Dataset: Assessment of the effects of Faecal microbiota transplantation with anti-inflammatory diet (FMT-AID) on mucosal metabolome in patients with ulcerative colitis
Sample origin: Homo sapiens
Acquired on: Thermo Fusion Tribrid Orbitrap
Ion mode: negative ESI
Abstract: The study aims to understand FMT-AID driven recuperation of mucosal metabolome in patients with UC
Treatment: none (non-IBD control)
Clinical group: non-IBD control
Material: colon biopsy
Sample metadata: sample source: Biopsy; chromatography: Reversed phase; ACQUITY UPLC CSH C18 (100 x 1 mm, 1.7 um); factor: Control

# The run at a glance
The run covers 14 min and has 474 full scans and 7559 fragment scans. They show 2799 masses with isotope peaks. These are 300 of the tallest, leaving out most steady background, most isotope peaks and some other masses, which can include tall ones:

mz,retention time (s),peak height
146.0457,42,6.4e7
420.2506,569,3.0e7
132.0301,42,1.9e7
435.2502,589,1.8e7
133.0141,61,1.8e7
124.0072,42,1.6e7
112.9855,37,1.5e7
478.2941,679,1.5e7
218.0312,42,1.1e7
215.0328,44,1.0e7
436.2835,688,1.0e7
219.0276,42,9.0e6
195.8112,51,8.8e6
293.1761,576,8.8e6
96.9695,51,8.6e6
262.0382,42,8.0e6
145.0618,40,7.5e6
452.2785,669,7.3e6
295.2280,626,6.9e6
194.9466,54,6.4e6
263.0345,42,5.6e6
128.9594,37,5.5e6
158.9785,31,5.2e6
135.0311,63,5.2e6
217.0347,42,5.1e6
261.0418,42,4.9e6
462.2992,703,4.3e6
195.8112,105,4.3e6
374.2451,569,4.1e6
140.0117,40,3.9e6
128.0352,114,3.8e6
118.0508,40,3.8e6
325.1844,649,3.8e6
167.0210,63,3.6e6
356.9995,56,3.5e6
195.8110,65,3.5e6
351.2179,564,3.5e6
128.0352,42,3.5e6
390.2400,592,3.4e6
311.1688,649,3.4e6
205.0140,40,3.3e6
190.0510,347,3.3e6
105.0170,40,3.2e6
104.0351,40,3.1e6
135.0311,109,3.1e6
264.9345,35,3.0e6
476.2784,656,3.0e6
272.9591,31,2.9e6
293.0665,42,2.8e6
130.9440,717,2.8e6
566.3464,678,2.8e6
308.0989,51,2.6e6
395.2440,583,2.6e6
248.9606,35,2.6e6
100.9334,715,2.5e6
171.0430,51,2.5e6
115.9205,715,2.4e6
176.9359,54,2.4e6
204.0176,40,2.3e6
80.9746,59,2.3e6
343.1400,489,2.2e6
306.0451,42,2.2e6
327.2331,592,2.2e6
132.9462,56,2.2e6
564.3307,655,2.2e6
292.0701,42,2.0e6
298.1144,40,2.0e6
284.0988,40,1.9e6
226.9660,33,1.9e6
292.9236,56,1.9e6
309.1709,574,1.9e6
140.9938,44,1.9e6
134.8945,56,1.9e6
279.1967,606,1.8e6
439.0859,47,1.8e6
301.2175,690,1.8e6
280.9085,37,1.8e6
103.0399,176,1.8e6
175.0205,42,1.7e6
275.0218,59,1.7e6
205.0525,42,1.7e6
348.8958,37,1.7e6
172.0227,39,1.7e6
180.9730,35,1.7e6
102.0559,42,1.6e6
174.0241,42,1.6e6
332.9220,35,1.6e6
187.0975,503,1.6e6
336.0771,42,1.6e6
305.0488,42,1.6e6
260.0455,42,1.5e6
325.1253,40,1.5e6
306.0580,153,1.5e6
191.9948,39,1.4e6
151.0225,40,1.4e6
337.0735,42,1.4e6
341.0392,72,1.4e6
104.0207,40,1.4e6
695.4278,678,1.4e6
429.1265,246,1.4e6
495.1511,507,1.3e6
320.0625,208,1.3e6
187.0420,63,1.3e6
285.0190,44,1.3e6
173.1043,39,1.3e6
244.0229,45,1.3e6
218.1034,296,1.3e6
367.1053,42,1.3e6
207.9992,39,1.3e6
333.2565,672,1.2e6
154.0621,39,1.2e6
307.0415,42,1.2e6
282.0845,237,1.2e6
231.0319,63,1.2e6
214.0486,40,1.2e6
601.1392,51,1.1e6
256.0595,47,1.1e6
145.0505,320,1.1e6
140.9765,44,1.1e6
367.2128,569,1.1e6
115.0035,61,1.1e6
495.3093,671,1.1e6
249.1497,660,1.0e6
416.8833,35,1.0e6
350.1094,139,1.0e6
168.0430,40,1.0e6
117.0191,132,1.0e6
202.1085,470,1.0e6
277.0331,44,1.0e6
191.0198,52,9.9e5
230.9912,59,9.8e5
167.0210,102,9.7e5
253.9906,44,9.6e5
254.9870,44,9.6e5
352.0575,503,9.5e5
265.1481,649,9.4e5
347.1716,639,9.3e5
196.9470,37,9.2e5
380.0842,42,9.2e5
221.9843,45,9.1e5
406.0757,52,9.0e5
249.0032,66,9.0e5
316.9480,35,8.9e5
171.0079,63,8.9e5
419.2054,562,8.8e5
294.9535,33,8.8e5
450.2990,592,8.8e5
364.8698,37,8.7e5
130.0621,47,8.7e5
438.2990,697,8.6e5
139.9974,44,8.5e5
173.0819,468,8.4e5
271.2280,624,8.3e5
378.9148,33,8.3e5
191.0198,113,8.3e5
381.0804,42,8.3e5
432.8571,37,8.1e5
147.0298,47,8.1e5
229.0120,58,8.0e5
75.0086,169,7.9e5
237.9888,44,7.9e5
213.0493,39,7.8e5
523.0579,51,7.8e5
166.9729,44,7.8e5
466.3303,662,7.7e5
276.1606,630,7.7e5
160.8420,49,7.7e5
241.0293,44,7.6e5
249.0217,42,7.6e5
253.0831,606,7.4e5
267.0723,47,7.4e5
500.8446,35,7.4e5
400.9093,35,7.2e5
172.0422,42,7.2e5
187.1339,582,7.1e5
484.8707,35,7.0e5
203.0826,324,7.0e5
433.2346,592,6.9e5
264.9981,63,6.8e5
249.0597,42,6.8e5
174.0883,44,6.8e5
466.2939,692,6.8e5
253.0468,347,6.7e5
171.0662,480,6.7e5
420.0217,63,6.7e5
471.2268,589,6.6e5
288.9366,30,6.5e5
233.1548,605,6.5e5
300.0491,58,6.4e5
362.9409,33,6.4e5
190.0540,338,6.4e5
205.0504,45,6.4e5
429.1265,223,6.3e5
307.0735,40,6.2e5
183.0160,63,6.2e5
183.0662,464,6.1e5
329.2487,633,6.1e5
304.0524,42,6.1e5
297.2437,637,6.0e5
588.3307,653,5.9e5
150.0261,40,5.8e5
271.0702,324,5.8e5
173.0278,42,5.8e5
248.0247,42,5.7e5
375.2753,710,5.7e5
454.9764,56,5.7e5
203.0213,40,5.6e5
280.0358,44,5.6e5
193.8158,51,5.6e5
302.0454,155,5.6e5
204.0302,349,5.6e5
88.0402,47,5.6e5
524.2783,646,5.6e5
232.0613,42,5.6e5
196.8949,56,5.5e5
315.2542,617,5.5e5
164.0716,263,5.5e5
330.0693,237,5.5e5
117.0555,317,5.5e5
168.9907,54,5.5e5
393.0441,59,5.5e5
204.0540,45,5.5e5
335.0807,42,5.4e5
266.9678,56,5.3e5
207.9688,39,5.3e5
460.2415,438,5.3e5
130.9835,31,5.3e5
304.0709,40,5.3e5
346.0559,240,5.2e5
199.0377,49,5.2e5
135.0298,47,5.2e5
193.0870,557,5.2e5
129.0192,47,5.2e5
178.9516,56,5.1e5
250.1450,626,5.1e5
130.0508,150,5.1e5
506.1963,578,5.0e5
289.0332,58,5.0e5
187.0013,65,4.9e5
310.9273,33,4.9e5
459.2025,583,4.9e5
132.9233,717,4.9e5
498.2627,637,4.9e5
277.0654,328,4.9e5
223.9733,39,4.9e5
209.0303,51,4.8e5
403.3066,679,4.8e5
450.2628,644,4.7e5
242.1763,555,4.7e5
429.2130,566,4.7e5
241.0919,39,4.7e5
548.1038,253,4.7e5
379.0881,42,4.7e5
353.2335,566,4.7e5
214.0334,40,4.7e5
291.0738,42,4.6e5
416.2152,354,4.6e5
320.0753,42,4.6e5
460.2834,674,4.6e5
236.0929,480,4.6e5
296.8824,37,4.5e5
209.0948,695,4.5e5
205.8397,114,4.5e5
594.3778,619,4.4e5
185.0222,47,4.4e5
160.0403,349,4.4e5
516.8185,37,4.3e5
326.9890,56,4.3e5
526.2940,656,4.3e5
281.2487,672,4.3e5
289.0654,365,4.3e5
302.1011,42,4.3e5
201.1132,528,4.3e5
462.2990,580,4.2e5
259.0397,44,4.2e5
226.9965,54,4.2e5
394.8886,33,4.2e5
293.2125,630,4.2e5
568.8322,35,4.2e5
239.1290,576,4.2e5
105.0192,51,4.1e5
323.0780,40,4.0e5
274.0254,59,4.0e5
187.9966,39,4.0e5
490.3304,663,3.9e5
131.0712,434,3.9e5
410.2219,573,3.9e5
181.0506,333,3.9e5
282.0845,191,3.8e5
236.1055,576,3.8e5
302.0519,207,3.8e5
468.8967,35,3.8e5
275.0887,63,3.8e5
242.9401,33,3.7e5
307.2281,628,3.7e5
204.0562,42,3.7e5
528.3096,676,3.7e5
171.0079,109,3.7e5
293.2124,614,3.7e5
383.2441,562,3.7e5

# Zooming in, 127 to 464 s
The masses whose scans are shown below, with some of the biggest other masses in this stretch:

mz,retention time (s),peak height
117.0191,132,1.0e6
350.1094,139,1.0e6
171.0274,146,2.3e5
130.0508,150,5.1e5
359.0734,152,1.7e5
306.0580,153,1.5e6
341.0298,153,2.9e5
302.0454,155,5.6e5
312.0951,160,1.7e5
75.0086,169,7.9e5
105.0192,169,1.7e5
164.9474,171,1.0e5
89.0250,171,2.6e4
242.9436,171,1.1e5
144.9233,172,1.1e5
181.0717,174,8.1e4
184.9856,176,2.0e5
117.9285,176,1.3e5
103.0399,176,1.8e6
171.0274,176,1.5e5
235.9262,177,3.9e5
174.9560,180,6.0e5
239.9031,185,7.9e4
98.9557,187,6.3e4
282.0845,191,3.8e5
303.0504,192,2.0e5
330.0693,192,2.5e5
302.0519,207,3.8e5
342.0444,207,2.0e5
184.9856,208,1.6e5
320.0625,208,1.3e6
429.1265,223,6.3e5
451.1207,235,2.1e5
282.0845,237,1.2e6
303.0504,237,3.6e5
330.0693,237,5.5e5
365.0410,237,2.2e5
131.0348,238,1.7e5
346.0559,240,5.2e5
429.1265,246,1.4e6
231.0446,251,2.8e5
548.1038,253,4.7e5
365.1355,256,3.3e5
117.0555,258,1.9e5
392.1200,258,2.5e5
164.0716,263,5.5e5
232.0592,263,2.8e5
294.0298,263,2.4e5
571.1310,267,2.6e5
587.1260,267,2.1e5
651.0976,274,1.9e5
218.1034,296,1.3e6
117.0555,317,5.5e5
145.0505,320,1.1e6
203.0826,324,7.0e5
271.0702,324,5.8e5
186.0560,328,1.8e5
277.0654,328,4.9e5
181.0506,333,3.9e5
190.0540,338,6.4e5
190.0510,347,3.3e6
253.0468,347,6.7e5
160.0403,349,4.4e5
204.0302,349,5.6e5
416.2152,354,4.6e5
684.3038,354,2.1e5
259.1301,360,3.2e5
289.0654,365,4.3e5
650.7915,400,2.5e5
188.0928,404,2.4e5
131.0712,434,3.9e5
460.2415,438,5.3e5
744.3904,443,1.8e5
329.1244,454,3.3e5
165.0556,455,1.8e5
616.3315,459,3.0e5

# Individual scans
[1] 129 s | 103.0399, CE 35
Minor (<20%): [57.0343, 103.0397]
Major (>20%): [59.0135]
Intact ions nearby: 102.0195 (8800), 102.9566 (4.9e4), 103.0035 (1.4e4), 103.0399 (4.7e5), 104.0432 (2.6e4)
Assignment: The ion is C4H7O3-.
Annotated peaks:
- 59.0135 C2H3O2-
- 103.0397 C4H7O3- precursor

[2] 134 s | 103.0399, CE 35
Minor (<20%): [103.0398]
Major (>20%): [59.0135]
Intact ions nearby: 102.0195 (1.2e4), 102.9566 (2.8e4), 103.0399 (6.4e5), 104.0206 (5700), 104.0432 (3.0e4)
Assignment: The ion is C4H7O3-.
Annotated peaks:
- 59.0135 C2H3O2-
- 103.0398 C4H7O3- precursor

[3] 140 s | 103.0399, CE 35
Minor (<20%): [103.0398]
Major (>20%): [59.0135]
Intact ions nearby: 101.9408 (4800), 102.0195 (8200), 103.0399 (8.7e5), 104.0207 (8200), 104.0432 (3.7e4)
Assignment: The ion is C4H7O3-.
Annotated peaks:
- 59.0135 C2H3O2-
- 103.0398 C4H7O3- precursor

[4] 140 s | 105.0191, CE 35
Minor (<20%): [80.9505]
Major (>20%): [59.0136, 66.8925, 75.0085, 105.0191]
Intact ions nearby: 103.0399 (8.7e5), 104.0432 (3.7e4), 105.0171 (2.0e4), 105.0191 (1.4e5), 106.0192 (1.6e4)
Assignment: The ion is C3H5O4-.
Annotated peaks:
- 59.0136 C2H3O2-
- 75.0085 C2H3O3-
- 105.0191 C3H5O4- precursor

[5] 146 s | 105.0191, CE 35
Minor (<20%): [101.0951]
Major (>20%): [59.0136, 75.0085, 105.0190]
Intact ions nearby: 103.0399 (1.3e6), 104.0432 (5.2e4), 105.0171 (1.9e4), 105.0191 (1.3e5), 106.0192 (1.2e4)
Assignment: The ion is C3H5O4-.
Annotated peaks:
- 59.0136 C2H3O2-
- 75.0085 C2H3O3-
- 105.0190 C3H5O4- precursor

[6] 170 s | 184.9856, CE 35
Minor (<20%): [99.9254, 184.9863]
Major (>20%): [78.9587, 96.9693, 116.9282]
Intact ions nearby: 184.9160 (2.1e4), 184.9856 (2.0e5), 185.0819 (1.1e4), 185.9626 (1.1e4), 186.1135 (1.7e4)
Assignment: C3H6O7P-; most likely C3H7O7P as [M-H]-. No structure assigned.
Annotated peaks:
- 78.9587 O3P-
- 96.9693 H2O4P-
- 184.9863 C3H6O7P- precursor
Candidates for C3H7O7P [M-H]-, with the chance of each:
- 2-phosphoglyceric acid, O=C(O)C(CO)OP(=O)(O)O (34%)
- 3-phosphoglyceric acid, O=C(O)C(O)COP(=O)(O)O (30%)
- phosphono 2,3-dihydroxypropanoate, O=C(OP(=O)(O)O)C(O)CO (4%)
- not listed (32%)

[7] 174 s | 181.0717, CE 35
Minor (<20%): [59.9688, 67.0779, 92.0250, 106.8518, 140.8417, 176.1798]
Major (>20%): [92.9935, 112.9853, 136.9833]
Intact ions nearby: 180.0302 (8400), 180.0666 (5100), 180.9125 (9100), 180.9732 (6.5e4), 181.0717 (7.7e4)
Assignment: Ion formula probably C6H13O6-. Some main peaks are unassigned, so the spectrum may be mixed. The spectrum may be mixed.

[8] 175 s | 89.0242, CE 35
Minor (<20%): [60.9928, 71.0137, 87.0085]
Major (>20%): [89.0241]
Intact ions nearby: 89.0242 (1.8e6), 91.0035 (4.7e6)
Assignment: [M-H]- of C3H6O3, probably Lactic acid, CC(O)C(=O)O.
Annotated peaks:
- 60.9928 CHO3-
- 71.0137 C3H3O2-
- 89.0241 C3H5O3- precursor
Candidates for C3H6O3 [M-H]-, with the chance of each:
- Lactic acid, CC(O)C(=O)O (87%)
- Dihydroxyacetone, O=C(CO)CO (6%)
- not listed (7%)

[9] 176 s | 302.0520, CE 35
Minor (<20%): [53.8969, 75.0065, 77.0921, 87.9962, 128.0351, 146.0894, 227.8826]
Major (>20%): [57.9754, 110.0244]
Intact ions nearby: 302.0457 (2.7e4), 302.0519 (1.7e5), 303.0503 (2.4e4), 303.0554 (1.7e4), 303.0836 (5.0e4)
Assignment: Ion formula probably C11H12NO9-. A better scan would help confirm this. Some main peaks are unassigned, so the spectrum may be mixed.

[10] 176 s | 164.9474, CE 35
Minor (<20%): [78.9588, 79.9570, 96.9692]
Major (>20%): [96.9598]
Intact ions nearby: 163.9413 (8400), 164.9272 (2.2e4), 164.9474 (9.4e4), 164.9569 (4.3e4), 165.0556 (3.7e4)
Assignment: Likely inorganic or metal-containing ion. The spectrum may be mixed.

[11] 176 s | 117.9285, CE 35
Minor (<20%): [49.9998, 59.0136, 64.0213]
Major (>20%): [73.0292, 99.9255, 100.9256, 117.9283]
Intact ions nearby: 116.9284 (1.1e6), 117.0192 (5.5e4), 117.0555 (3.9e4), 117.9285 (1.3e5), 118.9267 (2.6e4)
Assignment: Likely inorganic or metal-containing ion.

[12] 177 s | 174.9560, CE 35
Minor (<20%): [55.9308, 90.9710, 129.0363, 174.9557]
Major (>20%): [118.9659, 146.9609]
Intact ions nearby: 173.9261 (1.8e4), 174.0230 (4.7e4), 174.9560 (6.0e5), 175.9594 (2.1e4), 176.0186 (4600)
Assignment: Reads as calcium adduct ion (CaC3H3O6-).

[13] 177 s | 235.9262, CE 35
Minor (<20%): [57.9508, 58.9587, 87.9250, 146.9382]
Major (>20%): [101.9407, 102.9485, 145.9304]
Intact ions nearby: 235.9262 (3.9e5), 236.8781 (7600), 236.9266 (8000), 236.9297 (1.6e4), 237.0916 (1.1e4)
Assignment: Likely inorganic or metal-containing ion.

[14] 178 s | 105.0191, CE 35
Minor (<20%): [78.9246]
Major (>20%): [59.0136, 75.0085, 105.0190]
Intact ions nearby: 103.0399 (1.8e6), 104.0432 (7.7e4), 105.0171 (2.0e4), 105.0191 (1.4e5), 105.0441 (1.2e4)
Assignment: Ion formula probably C3H5O4-.
Annotated peaks:
- 59.0136 C2H3O2-
- 75.0085 C2H3O3-
- 105.0190 C3H5O4- precursor

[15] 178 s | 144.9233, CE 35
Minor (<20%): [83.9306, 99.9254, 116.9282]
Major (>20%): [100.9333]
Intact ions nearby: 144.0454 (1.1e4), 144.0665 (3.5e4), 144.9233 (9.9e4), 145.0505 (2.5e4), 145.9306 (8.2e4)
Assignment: Likely inorganic or metal-containing ion.

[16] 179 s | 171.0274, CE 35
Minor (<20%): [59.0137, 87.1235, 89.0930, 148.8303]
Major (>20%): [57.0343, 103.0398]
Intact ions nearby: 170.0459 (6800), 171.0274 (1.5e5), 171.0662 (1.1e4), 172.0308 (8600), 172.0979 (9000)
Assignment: [M-H+HCOONa]- of C4H8O3; best candidate, uncertain: 3-hydroxybutyric acid, CC(O)CC(=O)O. This ion alone may not settle the call.
Annotated peaks:
- 57.0343 C3H5O-
- 103.0398 C4H7O3-

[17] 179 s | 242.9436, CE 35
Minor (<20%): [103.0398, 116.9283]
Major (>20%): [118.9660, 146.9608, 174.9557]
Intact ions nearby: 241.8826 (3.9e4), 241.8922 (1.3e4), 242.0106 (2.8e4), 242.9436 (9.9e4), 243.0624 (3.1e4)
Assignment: Likely inorganic or metal-containing ion. A better scan would help confirm this.

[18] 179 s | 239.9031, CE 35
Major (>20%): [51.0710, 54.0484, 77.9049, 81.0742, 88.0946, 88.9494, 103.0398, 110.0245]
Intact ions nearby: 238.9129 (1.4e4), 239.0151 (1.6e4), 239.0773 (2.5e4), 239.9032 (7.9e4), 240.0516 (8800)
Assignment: Likely inorganic or metal-containing ion. A better scan would help confirm this.

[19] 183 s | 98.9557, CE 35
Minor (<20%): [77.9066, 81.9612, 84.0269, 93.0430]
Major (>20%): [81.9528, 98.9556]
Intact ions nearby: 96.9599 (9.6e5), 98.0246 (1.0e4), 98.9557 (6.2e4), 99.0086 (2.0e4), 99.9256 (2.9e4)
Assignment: Likely inorganic or metal-containing ion.

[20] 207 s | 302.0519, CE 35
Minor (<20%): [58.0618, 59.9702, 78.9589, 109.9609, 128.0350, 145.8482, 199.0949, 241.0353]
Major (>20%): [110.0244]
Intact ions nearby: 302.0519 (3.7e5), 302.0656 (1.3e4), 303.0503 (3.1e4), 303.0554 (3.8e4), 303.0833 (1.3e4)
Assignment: C11H12NO9-; most likely C11H15NO10 as [M-H-H2O]-. No structure assigned. Likely class: Carboxylic acids and derivatives. This ion alone may not settle the call.
Annotated peaks:
- 110.0244 C5H4NO2-
- 128.0350 C5H6NO3-
- 241.0353 C10H9O7-

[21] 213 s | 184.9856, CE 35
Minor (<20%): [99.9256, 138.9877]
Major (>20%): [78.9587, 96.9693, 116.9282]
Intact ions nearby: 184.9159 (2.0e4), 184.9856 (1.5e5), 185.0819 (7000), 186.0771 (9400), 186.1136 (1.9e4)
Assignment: C3H6O7P-; most likely C3H7O7P as [M-H]-. No structure assigned.
Annotated peaks:
- 78.9587 O3P-
- 96.9693 H2O4P-
Candidates for C3H7O7P [M-H]-, with the chance of each:
- 2-phosphoglyceric acid, O=C(O)C(CO)OP(=O)(O)O (34%)
- 3-phosphoglyceric acid, O=C(O)C(O)COP(=O)(O)O (30%)
- phosphono 2,3-dihydroxypropanoate, O=C(OP(=O)(O)O)C(O)CO (4%)
- not listed (32%)

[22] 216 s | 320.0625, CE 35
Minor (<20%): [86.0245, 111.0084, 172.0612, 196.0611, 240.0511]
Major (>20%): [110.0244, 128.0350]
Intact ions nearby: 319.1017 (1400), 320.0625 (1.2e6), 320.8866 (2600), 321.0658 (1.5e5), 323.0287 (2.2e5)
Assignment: Elutes with scan 20, and together they fit one molecule, C11H15NO10, as [M-H-H2O]- there and [M-H]- here. That would make the ion C11H14NO10-.
Annotated peaks:
- 86.0245 C3H4NO2-
- 110.0244 C5H4NO2-
- 111.0084 C5H3O3-
- 128.0350 C5H6NO3-
- 240.0511 C10H10NO6-
Candidates for C11H15NO10 [M-H]-, with the chance of each:
- O=C(O)CCC(NC(=O)CC(O)(CC(=O)O)C(=O)O)C(=O)O (47%)
- O=C(O)CCC(NC(=O)C(O)(CC(=O)O)CC(=O)O)C(=O)O (30%)
- not listed (23%)

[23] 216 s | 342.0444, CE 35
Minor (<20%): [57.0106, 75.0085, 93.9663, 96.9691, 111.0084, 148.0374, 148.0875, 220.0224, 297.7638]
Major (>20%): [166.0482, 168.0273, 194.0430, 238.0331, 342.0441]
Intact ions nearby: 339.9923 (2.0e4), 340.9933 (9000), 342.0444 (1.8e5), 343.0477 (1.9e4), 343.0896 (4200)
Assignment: C11H13NNaO10-; most likely C11H15NO10 as [M+Na-2H]-. No structure assigned. Likely class: Carboxylic acids and derivatives. This ion alone may not settle the call.
Annotated peaks:
- 75.0085 C2H3O3-
- 111.0084 C5H3O3-
- 148.0374 C6H7NNaO2-
- 166.0482 C6H9NNaO3-
- 168.0273 C5H7NNaO4-
- 194.0430 C7H9NNaO4-
- 220.0224 C8H7NNaO5-
- 238.0331 C8H9NNaO6-
- 342.0441 C11H13NNaO10- precursor

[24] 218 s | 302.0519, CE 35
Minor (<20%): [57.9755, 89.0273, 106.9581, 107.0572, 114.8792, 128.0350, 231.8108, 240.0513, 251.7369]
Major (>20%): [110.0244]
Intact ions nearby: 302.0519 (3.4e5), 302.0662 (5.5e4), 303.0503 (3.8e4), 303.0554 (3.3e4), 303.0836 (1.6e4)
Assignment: C11H12NO9-; most likely C11H13NO9 as [M-H]-. No structure assigned. Likely class: Carboxylic acids and derivatives.
Annotated peaks:
- 110.0244 C5H4NO2-
- 128.0350 C5H6NO3-
- 240.0513 C10H10NO6-
Candidates for C11H13NO9 [M-H]-, with the chance of each:
- O=C(O)CCC(C(=O)O)N1C(=O)CC(O)(CC(=O)O)C1=O (12%)
- O=C(O)C=C(CC(=O)NC(CCC(=O)O)C(=O)O)C(=O)O (in silico) (11%)
- not listed (77%)

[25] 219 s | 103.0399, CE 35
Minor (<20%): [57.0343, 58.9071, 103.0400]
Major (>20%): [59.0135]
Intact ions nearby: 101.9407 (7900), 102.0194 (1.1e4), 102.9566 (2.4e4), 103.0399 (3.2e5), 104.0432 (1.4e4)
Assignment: This mass peaks at the same time as that of scan 16, and the two masses fit one molecule, C4H8O3, as [M-H+HCOONa]- there and [M-H]- here. That would make the ion C4H7O3-.
Annotated peaks:
- 57.0343 C3H5O-
- 59.0135 C2H3O2-
- 103.0400 C4H7O3- precursor

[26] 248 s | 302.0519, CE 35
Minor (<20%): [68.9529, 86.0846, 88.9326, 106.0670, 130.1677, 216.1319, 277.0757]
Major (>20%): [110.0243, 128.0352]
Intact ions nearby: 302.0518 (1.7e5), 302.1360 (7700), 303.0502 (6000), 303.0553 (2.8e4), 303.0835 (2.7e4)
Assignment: Ion formula probably C11H12NO9-. A better scan would help confirm this.
Annotated peaks:
- 110.0243 C5H4NO2-
- 128.0352 C5H6NO3-

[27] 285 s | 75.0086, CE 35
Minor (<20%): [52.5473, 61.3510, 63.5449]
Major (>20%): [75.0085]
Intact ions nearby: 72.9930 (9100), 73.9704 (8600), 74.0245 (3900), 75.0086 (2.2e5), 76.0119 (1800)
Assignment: The ion is C2H3O3-. A better scan would help confirm this.

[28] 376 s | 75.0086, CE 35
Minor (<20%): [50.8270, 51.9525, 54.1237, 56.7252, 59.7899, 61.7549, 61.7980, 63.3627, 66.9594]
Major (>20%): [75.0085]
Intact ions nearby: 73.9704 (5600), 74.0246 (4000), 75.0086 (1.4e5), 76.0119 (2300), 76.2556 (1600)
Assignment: The ion is C2H3O3-. A better scan would help confirm this.

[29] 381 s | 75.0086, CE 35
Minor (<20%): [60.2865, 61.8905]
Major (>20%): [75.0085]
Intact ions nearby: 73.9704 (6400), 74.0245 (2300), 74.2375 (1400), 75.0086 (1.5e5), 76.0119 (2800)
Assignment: The ion is C2H3O3-. A better scan would help confirm this.

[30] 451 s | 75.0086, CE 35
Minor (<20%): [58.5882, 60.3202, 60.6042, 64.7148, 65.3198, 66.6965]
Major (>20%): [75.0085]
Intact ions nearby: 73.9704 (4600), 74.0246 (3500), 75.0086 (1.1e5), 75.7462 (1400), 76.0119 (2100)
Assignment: The ion is C2H3O3-. A better scan would help confirm this.

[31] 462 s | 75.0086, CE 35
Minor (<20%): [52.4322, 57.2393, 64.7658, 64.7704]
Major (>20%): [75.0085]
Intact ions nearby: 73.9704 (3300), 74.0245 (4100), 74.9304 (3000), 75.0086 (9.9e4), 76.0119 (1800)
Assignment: The ion is C2H3O3-. A better scan would help confirm this.

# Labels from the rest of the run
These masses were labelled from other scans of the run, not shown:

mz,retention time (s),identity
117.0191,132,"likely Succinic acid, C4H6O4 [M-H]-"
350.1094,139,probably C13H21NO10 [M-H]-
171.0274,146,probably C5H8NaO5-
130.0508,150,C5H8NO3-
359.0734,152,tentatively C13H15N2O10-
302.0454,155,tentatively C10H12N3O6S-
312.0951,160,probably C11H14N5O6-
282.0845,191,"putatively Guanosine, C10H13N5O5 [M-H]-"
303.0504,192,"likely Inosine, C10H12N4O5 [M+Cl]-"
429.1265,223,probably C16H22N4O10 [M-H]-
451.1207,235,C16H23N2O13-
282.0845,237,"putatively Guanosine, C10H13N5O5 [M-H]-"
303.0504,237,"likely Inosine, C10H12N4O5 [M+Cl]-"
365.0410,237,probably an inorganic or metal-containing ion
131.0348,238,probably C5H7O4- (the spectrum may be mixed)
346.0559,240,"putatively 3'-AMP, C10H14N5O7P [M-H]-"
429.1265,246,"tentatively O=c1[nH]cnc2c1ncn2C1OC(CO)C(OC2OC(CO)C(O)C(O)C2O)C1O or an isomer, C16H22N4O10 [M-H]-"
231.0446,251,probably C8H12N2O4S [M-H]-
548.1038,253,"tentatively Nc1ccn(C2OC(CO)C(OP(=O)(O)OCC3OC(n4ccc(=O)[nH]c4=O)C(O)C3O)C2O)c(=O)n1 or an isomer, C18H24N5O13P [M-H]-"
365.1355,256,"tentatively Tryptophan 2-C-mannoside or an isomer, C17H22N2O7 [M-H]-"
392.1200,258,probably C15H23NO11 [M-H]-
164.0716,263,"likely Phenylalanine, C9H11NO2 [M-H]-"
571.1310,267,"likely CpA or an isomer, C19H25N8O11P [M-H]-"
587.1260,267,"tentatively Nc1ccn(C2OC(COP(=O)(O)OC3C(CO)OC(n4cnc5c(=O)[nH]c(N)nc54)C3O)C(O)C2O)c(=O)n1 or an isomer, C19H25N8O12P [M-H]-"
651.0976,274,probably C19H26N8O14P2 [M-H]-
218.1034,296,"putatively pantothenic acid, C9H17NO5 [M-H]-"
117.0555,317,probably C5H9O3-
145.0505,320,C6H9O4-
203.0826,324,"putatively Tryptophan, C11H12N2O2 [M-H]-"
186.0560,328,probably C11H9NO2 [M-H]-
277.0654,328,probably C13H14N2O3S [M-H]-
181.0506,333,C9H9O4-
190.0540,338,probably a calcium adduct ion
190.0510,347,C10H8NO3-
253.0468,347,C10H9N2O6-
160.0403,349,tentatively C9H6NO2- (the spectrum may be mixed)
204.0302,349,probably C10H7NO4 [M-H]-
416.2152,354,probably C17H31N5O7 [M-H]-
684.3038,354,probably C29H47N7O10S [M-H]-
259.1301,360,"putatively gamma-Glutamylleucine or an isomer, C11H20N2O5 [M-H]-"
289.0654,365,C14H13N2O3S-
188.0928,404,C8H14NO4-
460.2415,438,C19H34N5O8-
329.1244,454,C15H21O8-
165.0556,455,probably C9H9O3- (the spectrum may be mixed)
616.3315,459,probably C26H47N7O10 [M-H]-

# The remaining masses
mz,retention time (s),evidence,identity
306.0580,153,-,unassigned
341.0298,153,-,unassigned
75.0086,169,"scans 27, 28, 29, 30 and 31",probably C2H3O3-
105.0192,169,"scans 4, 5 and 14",C3H5O4-
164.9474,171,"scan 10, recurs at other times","probably an inorganic or metal-containing ion (perhaps background, or a peak's tail)"
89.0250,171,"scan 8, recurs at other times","likely Lactic acid, C3H6O3 [M-H]- (perhaps background, or a peak's tail)"
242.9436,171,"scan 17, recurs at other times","probably an inorganic or metal-containing ion (perhaps background, or a peak's tail)"
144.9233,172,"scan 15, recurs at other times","probably an inorganic or metal-containing ion (perhaps background, or a peak's tail)"
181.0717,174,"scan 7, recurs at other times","tentatively C6H13O6- (the spectrum may be mixed) (perhaps background, or a peak's tail)"
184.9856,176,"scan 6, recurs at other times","probably C3H7O7P [M-H]- (perhaps background, or a peak's tail)"
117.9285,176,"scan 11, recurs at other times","probably an inorganic or metal-containing ion (perhaps background, or a peak's tail)"
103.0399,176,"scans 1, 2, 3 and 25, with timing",probably [M-H]- of the molecule that gives 171.0274 (tentatively 3-hydroxybutyric acid)
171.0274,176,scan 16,"tentatively 3-hydroxybutyric acid, C4H8O3 [M-H+HCOONa]-"
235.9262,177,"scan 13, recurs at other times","probably an inorganic or metal-containing ion (perhaps background, or a peak's tail)"
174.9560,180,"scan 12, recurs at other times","probably a calcium adduct ion (perhaps background, or a peak's tail)"
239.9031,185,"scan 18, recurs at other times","probably an inorganic or metal-containing ion (perhaps background, or a peak's tail)"
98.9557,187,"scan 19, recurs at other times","probably an inorganic or metal-containing ion (perhaps background, or a peak's tail)"
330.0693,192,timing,probably [M+NO3]- of the molecule that gives 303.0504 (likely Inosine)
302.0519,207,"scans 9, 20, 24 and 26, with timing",probably [M-H-H2O]- of the molecule that gives 320.0625 (C11H15NO10)
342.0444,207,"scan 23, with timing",probably [M+Na-2H]- of the molecule that gives 320.0625 (C11H15NO10)
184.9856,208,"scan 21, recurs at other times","probably C3H7O7P [M-H]- (perhaps background, or a peak's tail)"
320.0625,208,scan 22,probably C11H15NO10 [M-H]-
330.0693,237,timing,probably [M+NO3]- of the molecule that gives 303.0504 (likely Inosine)
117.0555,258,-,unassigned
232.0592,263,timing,probably [M-H+HCOONa]- of the molecule that gives 164.0716 (likely Phenylalanine)
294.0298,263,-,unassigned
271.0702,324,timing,probably [M-H+HCOONa]- of the molecule that gives 203.0826 (putatively Tryptophan)
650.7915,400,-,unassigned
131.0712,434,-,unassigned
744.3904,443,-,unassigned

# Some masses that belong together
- At 176 s, 2 masses probably come from one molecule, tentatively 3-hydroxybutyric acid (C4H8O3): 171.0274 [M-H+HCOONa]- and 103.0399 [M-H]-.
- At 192 s, 2 masses probably come from one molecule, likely Inosine (C10H12N4O5): 303.0504 [M+Cl]- and 330.0693 [M+NO3]-.
- At 208 s, 3 masses probably come from one molecule, C11H15NO10: 320.0625 [M-H]-, 342.0444 [M+Na-2H]- and 302.0519 [M-H-H2O]-.
- At 237 s, 2 masses probably come from one molecule, likely Inosine (C10H12N4O5): 303.0504 [M+Cl]- and 330.0693 [M+NO3]-.
- At 263 s, 2 masses probably come from one molecule, likely Phenylalanine (C9H11NO2): 164.0716 [M-H]- and 232.0592 [M-H+HCOONa]-.
- At 324 s, 2 masses probably come from one molecule, putatively Tryptophan (C11H12N2O2): 203.0826 [M-H]- and 271.0702 [M-H+HCOONa]-.